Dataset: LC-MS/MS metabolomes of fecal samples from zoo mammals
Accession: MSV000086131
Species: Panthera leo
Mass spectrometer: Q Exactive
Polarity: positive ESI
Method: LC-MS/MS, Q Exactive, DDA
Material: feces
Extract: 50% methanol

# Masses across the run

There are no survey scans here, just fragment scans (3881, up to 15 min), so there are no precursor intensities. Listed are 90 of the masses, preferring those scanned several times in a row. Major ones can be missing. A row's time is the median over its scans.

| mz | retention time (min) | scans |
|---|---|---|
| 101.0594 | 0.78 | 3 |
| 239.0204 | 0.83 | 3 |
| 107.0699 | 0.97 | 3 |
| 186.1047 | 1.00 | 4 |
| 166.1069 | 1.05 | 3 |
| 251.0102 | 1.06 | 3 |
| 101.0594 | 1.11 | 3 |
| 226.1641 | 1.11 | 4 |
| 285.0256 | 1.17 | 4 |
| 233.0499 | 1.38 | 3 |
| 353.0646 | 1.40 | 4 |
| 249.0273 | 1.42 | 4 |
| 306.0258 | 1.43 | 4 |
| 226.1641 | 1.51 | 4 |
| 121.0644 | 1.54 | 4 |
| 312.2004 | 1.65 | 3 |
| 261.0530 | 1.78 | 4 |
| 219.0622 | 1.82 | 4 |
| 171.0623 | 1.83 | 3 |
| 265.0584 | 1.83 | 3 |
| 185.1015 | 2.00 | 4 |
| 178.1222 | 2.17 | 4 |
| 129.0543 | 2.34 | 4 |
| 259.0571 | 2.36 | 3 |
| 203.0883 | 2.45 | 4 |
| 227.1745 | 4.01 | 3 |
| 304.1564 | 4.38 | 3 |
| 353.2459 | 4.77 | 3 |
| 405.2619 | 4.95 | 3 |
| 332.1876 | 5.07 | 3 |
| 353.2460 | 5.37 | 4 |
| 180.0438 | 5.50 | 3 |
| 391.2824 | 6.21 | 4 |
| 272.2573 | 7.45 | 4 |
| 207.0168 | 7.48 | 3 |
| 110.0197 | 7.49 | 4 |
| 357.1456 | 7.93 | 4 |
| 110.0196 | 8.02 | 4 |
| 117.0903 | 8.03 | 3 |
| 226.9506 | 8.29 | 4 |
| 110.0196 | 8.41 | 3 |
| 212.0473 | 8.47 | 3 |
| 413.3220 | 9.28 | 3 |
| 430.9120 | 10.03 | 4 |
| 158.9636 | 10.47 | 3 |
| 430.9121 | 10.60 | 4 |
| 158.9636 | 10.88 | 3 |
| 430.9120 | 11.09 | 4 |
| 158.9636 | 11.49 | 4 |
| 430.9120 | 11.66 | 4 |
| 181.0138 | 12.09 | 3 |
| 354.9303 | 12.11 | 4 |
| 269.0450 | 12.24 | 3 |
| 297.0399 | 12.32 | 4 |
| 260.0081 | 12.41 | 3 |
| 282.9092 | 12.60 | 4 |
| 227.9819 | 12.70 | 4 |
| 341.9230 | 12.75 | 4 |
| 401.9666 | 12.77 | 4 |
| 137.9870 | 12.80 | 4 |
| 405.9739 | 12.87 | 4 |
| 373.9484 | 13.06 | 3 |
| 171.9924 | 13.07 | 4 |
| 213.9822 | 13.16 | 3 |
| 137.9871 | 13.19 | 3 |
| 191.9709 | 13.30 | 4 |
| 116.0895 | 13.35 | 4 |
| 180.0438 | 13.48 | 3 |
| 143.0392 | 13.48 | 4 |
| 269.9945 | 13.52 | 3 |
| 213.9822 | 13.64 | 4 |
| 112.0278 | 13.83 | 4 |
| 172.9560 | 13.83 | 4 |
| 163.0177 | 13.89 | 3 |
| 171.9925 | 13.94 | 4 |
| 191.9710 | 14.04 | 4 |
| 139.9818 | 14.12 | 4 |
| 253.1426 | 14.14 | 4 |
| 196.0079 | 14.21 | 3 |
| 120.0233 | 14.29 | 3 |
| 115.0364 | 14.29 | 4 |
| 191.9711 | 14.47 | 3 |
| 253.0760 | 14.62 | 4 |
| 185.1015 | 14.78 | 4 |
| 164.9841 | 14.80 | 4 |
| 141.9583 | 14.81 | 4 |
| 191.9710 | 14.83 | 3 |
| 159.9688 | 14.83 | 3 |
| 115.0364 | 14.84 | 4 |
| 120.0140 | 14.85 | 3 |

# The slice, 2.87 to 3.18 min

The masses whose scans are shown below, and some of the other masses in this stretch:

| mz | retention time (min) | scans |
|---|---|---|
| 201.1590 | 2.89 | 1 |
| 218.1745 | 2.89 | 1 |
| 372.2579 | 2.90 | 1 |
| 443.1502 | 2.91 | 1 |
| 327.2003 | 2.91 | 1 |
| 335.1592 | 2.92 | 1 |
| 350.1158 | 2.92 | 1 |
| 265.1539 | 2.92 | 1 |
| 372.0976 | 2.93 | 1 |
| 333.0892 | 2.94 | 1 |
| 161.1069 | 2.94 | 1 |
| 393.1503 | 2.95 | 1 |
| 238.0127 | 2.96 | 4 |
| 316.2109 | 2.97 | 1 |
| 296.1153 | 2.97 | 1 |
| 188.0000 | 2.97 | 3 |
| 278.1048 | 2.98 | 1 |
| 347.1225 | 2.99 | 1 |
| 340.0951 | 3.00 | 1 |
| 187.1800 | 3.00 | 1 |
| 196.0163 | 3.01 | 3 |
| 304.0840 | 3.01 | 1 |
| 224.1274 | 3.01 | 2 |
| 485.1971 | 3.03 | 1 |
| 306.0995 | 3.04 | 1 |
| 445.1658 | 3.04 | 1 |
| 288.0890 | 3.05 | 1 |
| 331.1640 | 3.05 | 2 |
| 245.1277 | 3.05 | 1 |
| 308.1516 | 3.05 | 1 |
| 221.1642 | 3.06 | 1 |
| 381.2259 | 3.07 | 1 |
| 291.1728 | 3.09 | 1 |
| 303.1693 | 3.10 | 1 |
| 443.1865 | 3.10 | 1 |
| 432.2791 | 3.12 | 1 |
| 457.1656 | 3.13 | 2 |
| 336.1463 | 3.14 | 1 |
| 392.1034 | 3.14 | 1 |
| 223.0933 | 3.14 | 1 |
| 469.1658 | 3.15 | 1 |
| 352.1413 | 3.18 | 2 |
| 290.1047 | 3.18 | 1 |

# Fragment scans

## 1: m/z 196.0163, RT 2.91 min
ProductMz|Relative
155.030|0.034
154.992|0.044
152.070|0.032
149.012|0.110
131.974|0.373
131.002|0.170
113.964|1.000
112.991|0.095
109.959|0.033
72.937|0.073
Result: Reads as inorganic or metal-containing ion.

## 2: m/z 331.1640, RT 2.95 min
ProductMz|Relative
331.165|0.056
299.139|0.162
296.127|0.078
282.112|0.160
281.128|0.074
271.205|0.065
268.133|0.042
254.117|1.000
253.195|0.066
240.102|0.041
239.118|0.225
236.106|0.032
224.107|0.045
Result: Ion C18H23N2O4+, likely [M+H]+ of C18H22N2O4; structure open.

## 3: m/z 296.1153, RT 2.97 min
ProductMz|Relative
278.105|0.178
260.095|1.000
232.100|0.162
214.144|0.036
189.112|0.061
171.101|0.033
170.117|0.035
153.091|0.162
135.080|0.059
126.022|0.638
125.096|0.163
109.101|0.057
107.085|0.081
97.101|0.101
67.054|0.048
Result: Tentatively azelaoyltaurine, O=C(O)CCCCCCCC(=O)NCCS(=O)(=O)O (C11H21NO6S, [M+H]+). Likely class: Fatty Acyls.
Possible structures for C11H21NO6S [M+H]+ (probability): azelaoyltaurine, O=C(O)CCCCCCCC(=O)NCCS(=O)(=O)O 0.61; something else 0.39

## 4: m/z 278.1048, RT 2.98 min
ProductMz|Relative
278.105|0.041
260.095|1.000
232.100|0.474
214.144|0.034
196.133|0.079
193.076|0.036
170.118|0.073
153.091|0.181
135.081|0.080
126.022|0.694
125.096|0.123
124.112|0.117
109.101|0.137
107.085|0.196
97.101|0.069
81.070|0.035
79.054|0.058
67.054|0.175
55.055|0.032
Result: Elutes with scan 3, and together they fit one molecule, C11H21NO6S, as [M+H]+ there and [M+H-H2O]+ here. That would make the ion C11H20NO5S+.

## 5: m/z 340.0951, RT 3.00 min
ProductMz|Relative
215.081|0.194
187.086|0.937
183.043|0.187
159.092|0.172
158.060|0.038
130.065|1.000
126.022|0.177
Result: Tentative formulas, best first: C14H18N3O5S+, score 0.87. The first would be C14H17N3O5S as [M+H]+. Small ions: 159.092 C10H11N2+, 130.065 C9H8N+. Commonly read as 159.092 (tryptophan immonium), 130.065 (indole methylene), though other structures fit.

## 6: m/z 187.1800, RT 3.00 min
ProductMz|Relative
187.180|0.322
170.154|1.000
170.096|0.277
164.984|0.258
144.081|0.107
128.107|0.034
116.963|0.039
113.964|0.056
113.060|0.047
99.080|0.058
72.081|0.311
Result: Best ion formula, uncertain: C10H23N2O+. This spectrum alone may not be enough to confirm it.
Possible structures for C10H22N2O [M+H]+ (probability): putrescine-C6:0, CCCCCC(=O)NCCCCN (in silico) 0.10; something else 0.90

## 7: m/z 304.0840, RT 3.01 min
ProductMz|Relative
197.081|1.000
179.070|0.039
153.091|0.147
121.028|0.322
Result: Tentative formulas, best first: C12H18NO6S+, score 0.88. The first would be C12H17NO6S as [M+H]+. Under C12H18NO6S+: peaks explained: 197.081 C10H13O4+, 153.091 C9H13O2+, 121.028 C7H5O2+.

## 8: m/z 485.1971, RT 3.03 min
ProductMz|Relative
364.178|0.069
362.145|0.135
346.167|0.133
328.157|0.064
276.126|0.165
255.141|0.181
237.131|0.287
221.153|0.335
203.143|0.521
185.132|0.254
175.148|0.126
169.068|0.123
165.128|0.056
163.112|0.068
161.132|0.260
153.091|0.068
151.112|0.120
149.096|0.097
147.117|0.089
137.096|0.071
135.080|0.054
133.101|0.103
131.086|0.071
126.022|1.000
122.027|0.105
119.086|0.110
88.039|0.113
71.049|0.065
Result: Small ions: 161.132 C12H17+, 151.112 C10H15O+, 133.101 C10H13+, 119.086 C9H11+, 88.039 C3H6NO2+.

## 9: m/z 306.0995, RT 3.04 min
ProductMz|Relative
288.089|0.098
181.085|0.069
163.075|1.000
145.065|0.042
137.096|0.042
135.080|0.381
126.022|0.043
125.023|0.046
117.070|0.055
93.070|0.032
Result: Best ion formula, uncertain: C12H20NO6S+. This scan alone may not settle the call.

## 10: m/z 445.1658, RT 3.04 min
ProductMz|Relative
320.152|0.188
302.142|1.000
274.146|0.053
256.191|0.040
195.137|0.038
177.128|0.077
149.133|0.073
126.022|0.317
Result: Ion C16H33N2O8S2+, likely [M+H]+ of C16H32N2O8S2; structure open. Likely class: Fatty Acyls.
Possible structures for C16H32N2O8S2 [M+H]+ (probability): O=C(CCCCCCCCCCC(=O)NCCS(=O)(=O)O)NCCS(=O)(=O)O (in silico) 0.20; something else 0.80

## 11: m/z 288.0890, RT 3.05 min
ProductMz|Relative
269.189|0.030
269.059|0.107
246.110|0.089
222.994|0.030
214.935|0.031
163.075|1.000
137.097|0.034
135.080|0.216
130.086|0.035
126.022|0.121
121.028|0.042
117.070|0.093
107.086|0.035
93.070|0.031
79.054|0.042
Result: Peaks explained: 163.075 C10H11O2+, 135.080 C9H11O+, 126.022 C2H8NO3S+, 121.028 C7H5O2+, 117.070 C9H9+, 79.054 C6H7+. Ion C12H18NO5S+, likely [M+H]+ of C12H17NO5S; structure open.

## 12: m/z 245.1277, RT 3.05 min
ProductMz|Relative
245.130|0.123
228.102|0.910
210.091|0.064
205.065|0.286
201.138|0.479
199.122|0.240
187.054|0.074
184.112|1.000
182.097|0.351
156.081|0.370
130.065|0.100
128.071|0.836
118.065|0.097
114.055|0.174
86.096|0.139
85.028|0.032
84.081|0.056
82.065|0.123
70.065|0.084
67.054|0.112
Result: Assigned product ions: 228.102 C14H14NO2+, 184.112 C13H14N+. Composition C14H17N2O2+; not identified further. Likely class: Carboxylic acids and derivatives.

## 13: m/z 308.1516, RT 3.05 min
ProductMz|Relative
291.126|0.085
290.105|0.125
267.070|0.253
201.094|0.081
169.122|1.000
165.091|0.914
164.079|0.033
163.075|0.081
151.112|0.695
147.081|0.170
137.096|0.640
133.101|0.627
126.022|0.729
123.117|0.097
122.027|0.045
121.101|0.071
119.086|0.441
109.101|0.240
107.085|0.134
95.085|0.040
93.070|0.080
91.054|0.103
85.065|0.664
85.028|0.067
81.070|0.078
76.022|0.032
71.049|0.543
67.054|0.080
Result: Assigned ions: 169.122 C10H17O2+, 165.091 C10H13O2+, 126.022 C2H8NO3S+. Best ion formula, uncertain: C13H26NO5S+.

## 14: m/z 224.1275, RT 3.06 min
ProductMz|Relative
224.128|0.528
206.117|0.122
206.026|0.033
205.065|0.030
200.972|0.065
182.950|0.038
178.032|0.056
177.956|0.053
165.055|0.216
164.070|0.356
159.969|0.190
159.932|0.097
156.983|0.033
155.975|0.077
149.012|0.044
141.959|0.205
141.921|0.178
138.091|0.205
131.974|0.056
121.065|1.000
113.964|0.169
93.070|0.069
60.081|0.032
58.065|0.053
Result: Assigned ions: 165.055 C9H9O3+, 164.070 C9H10NO2+, 138.091 C8H12NO+, 121.065 C8H9O+. Composition C12H18NO3+; not identified further.

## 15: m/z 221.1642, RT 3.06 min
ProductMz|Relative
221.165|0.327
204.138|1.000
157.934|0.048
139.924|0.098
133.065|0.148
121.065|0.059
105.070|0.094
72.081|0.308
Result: Assigned ions: 204.138 C13H18NO+, 133.065 C9H9O+, 121.065 C8H9O+, 105.070 C8H9+, 72.081 C4H10N+. Ion C13H21N2O+, likely [M+H]+ of C13H20N2O; structure open.

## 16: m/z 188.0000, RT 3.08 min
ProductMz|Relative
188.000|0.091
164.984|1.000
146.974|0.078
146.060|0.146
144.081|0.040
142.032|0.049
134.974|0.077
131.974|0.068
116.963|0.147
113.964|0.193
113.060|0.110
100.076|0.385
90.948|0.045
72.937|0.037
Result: Reads as iron adduct ion (FeC5H10NO3+).

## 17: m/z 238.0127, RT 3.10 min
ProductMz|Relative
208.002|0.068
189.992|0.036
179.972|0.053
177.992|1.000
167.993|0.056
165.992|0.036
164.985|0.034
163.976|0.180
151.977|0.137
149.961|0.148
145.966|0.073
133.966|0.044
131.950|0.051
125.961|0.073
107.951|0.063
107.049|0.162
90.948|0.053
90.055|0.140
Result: Reads as inorganic or metal-containing ion.

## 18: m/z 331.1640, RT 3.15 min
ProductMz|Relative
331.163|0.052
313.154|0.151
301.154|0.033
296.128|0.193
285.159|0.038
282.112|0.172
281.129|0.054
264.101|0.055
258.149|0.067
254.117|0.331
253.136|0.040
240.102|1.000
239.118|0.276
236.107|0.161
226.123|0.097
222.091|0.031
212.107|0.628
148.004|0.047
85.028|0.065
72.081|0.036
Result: Composition C18H23N2O4+; not identified further.

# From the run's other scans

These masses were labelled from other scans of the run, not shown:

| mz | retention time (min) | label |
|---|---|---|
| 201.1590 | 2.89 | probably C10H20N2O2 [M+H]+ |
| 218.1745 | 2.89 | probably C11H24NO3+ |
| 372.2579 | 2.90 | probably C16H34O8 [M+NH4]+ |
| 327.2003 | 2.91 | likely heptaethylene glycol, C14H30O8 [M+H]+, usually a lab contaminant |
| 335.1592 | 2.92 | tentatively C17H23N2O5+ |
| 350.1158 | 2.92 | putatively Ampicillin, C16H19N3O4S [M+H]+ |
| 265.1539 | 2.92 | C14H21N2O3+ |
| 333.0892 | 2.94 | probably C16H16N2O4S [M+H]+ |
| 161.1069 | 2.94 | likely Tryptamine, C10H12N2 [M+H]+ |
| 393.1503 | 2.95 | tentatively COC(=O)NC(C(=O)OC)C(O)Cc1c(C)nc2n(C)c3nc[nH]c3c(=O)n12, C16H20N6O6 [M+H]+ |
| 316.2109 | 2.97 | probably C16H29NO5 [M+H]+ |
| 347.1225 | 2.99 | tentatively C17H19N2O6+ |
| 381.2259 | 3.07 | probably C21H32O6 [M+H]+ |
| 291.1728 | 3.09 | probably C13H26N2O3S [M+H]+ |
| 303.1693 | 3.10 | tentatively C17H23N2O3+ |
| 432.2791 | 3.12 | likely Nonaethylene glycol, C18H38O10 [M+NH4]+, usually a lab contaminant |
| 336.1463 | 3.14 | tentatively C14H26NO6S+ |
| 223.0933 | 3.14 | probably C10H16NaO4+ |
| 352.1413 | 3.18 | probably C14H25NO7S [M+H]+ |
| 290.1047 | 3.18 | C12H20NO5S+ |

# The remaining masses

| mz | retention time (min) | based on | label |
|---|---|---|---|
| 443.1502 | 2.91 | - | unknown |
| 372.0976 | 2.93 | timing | probably [M+Na]+ of the molecule that gives 350.1158 (putatively Ampicillin) |
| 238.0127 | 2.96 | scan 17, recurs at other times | probably an inorganic or metal-containing ion (perhaps background, or a peak's tail) |
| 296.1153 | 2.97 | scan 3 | tentatively azelaoyltaurine, C11H21NO6S [M+H]+ |
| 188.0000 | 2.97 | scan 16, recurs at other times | probably an iron adduct ion (perhaps background, or a peak's tail) |
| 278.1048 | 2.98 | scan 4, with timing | probably [M+H-H2O]+ of the molecule that gives 296.1153 (tentatively azelaoyltaurine) |
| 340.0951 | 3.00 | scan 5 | unknown |
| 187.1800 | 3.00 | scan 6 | tentatively C10H23N2O+ |
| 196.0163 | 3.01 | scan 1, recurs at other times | probably an inorganic or metal-containing ion (perhaps background, or a peak's tail) |
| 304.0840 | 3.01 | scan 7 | unknown |
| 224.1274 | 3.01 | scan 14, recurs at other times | C12H18NO3+ (perhaps background, or a peak's tail) |
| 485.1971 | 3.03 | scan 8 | unknown |
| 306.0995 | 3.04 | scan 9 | tentatively C12H20NO6S+ |
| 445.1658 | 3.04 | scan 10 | probably C16H32N2O8S2 [M+H]+ |
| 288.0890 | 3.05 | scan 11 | probably C12H17NO5S [M+H]+ |
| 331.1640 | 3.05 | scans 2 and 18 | probably C18H22N2O4 [M+H]+ |
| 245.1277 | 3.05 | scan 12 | C14H17N2O2+ |
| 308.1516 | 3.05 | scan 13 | tentatively C13H26NO5S+ |
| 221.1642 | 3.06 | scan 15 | probably C13H20N2O [M+H]+ |
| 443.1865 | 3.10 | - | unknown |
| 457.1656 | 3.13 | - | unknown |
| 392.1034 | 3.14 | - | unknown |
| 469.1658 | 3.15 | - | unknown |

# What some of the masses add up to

- At 2.92 min, 2 masses probably come from one molecule, putatively Ampicillin (C16H19N3O4S): 350.1158 [M+H]+ and 372.0976 [M+Na]+.
- At 2.97 min, 2 masses probably come from one molecule, tentatively azelaoyltaurine (C11H21NO6S): 296.1153 [M+H]+ and 278.1048 [M+H-H2O]+.